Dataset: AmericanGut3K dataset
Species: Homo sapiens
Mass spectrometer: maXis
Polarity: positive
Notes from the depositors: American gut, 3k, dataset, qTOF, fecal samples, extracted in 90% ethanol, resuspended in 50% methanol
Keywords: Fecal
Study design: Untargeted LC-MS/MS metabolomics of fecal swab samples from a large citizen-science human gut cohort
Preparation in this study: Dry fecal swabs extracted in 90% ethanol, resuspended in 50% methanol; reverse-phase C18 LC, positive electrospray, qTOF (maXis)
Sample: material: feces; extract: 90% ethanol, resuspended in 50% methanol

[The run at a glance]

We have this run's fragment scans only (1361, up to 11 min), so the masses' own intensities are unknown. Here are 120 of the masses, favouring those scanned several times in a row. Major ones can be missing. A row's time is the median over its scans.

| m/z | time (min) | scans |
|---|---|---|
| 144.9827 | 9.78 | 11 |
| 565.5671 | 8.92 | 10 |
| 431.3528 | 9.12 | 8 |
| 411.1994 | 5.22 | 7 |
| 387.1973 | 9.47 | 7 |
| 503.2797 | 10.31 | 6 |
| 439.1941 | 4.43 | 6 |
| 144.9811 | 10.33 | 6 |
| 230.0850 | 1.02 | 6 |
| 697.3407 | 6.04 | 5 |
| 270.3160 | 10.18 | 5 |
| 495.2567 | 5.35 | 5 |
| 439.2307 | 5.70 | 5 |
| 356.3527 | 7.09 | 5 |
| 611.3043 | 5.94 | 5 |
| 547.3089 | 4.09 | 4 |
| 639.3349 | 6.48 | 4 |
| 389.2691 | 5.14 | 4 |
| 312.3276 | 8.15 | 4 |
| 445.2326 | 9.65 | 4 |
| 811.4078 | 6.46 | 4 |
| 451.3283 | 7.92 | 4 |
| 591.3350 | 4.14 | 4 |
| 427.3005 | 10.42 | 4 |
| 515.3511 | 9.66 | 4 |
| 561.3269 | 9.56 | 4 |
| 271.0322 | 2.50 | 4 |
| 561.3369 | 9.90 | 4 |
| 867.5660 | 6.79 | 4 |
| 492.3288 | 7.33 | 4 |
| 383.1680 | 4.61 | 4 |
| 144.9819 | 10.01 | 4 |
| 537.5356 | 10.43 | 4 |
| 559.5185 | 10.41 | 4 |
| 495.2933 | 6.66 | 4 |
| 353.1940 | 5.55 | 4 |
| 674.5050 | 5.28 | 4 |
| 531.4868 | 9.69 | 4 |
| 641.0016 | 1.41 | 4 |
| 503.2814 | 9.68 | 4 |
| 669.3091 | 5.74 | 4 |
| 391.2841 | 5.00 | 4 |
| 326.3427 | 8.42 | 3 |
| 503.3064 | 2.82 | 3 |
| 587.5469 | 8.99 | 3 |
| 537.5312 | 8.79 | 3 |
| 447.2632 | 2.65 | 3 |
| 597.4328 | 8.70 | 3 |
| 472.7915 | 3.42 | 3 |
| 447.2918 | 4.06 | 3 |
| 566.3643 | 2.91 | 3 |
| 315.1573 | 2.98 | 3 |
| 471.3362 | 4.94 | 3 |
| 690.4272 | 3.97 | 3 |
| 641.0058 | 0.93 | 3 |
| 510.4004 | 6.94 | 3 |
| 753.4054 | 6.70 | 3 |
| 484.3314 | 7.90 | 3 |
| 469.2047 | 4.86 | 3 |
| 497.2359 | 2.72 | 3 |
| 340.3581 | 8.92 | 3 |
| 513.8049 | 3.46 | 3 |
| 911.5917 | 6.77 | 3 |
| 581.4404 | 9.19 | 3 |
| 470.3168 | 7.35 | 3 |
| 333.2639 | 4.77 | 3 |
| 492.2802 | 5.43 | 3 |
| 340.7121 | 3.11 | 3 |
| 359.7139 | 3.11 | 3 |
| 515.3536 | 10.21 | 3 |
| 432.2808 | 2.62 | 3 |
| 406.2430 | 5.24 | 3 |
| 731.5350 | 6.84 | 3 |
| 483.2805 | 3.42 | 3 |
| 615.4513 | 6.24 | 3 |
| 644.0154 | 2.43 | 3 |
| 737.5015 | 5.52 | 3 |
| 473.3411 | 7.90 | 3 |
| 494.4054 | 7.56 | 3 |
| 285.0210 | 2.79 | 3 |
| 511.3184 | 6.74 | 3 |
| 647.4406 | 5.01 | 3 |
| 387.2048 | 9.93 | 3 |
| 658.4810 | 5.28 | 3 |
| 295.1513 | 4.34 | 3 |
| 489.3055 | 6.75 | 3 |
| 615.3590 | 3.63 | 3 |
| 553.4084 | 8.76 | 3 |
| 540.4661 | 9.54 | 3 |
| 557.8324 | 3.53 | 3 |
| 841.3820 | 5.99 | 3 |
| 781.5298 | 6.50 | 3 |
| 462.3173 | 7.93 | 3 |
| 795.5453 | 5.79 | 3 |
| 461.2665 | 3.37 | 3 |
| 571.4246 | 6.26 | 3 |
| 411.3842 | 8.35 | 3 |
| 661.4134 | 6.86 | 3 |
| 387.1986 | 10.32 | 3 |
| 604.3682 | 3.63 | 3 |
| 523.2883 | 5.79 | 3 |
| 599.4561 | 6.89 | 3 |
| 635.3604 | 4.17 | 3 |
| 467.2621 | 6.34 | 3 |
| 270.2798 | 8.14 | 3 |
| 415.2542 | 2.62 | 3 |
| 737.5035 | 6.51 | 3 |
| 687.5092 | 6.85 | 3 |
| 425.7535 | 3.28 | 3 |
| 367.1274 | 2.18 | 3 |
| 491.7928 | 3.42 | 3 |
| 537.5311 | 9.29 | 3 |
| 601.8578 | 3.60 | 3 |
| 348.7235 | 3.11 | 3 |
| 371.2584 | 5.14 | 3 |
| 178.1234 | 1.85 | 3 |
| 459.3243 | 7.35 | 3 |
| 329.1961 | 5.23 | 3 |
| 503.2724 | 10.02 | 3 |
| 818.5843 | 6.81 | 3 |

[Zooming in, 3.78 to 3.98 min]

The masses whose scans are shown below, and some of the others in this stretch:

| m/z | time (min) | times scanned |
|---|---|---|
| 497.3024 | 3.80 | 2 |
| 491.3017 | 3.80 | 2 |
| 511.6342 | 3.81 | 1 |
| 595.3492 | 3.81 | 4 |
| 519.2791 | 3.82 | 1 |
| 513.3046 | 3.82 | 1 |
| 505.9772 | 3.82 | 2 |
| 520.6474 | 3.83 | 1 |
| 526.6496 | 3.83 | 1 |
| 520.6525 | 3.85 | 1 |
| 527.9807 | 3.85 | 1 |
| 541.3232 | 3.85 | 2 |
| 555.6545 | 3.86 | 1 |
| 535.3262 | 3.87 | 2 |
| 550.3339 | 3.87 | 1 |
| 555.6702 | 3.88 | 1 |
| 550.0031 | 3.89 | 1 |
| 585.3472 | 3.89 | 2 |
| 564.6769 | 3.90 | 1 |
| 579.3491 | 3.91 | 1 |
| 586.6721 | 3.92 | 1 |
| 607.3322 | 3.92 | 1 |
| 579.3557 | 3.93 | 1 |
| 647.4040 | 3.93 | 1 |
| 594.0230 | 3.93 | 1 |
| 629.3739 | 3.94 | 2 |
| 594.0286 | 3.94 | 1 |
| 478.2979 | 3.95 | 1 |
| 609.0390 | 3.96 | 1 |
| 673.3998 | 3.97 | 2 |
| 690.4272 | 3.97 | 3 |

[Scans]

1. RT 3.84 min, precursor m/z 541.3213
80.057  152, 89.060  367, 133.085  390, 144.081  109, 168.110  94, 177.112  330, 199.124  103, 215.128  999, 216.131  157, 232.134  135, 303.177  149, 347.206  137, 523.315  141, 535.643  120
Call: Likely formula C25H48O12 ([M+H]+, ion C25H49O12+). This scan alone may not settle the call.
Fragment ions: 347.206 C17H31O7+ | 215.128 C11H19O4+ | 177.112 C8H17O4+ | 133.085 C6H13O3+ | 89.060 C4H9O2+
Possible structures for C25H48O12 [M+H]+ (probability): O=C(O)CCCCCCCC(=O)OCCOCCOCCOCCOCCOCCOCCOCCO (in silico) 15% | other 85%

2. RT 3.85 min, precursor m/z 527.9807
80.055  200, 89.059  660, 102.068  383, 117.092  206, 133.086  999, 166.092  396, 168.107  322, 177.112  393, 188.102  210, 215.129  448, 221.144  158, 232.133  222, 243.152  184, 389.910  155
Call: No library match. No confident formula. By mass alone: 133.086 C6H13O3+, 89.059 C4H9O2+.

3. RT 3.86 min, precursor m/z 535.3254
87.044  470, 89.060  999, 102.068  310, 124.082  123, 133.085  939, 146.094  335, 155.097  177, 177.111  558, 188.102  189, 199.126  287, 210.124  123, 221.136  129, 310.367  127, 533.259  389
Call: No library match. No confident formula. By mass alone: 89.060 C4H9O2+, 87.044 C4H7O2+.

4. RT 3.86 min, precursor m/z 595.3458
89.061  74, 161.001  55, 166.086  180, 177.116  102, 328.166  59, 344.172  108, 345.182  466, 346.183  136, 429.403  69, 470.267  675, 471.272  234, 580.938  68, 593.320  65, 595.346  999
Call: Likely formula C33H46N4O6 ([M+H]+, ion C33H47N4O6+). This scan alone may not settle the call.
Fragment ions: 595.346 C33H47N4O6+ precursor | 344.172 C19H24N2O4+• | 328.166 C18H22N3O3+ | 166.086 C9H12NO2+

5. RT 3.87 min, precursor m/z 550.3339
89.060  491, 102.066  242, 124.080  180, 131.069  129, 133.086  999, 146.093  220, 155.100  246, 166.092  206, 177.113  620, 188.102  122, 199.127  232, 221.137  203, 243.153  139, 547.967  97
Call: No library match. No confident formula. By mass alone: 89.060 C4H9O2+.

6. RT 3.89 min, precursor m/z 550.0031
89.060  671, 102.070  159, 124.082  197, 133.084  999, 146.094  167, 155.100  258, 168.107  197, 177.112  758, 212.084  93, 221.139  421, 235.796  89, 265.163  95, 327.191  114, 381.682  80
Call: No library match. No confident formula. By mass alone: 89.060 C4H9O2+.

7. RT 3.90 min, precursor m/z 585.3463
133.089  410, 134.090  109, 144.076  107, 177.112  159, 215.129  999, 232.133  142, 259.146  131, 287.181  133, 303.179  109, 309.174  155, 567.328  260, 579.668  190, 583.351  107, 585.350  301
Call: Tentative composition C27H53O13+. This scan alone may not settle the call.

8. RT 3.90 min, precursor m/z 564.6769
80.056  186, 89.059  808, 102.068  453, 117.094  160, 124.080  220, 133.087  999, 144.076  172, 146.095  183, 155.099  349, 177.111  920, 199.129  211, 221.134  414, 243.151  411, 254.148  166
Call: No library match. No confident formula. By mass alone: 144.076 C5H10N3O2+, 89.059 C4H9O2+.

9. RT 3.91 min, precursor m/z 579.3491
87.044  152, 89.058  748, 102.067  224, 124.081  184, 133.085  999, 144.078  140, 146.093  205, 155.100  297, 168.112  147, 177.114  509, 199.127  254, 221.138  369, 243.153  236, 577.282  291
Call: Tentative composition C32H51O9+. This scan alone may not settle the call.

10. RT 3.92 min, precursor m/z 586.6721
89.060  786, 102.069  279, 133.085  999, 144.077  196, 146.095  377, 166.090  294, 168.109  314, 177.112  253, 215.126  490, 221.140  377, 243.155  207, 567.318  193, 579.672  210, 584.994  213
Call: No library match. No confident formula. By mass alone: 89.060 C4H9O2+.

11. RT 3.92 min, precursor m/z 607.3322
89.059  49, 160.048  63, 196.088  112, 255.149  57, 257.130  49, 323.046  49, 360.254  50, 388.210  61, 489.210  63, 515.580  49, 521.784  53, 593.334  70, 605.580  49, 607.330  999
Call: Composition C29H51O13+; not identified further. This scan alone may not settle the call.

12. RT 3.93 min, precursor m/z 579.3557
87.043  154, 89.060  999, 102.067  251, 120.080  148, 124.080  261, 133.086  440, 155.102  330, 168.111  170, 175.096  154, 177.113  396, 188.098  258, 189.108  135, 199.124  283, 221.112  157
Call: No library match. No confident formula. By mass alone: 133.086 C6H13O3+, 120.080 C8H10N+, 89.060 C4H9O2+, 87.043 C4H7O2+.

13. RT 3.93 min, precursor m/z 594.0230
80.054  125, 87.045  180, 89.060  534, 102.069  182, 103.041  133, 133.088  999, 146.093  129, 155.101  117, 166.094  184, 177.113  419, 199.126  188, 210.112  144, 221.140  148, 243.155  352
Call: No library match. No confident formula. By mass alone: 89.060 C4H9O2+.

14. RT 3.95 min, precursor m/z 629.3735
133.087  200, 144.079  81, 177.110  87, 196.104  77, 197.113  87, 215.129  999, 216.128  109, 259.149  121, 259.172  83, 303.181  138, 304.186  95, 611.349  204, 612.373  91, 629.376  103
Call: Tentative composition C29H57O14+. This scan alone may not settle the call.

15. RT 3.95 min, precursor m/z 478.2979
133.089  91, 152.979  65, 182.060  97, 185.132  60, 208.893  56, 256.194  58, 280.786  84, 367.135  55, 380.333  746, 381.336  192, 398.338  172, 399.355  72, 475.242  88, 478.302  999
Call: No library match. No confident formula. Neutral losses: SO3 to 398.338.

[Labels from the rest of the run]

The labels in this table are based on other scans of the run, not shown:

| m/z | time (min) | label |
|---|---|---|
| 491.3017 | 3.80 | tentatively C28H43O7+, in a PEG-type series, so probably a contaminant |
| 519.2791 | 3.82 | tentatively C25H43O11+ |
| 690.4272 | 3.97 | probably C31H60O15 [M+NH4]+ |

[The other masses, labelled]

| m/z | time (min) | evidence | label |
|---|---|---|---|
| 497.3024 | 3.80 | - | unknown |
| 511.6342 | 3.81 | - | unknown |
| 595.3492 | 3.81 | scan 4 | probably C33H46N4O6 [M+H]+ |
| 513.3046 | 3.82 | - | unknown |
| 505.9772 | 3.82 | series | probably an ethoxylated polymer, one of a series with steps of C2H4O |
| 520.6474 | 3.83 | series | probably an ethoxylated polymer, one of a series with steps of C2H4O |
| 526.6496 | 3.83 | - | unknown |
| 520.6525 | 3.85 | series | probably an ethoxylated polymer, one of a series with steps of C2H4O |
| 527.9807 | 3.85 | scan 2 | unknown |
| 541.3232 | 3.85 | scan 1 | probably C25H48O12 [M+H]+, in a PEG-type series, so probably a contaminant |
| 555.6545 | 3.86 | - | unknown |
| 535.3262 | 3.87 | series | probably an ethoxylated polymer, one of a series with steps of C2H4O |
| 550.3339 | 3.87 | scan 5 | unknown |
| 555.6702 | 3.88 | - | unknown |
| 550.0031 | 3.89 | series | probably an ethoxylated polymer, one of a series with steps of C2H4O |
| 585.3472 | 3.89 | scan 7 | tentatively C27H53O13+, in a PEG-type series, so probably a contaminant |
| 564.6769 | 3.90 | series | probably an ethoxylated polymer, one of a series with steps of C2H4O |
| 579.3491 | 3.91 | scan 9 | tentatively C32H51O9+, in a PEG-type series, so probably a contaminant |
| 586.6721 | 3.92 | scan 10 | unknown |
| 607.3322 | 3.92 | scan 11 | probably C29H51O13+ |
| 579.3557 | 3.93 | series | probably an ethoxylated polymer, one of a series with steps of C2H4O |
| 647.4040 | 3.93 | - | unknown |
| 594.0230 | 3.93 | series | probably an ethoxylated polymer, one of a series with steps of C2H4O |
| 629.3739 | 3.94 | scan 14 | tentatively C29H57O14+, in a PEG-type series, so probably a contaminant |
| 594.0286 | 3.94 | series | probably an ethoxylated polymer, one of a series with steps of C2H4O |
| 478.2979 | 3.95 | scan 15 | unknown |
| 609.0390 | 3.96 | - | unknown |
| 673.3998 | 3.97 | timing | probably [M+H]+ of the molecule that gives 690.4272 (C31H60O15) |

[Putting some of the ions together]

- At 3.97 min, 2 masses probably come from one molecule, C31H60O15: 690.4272 [M+NH4]+ and 673.3998 [M+H]+.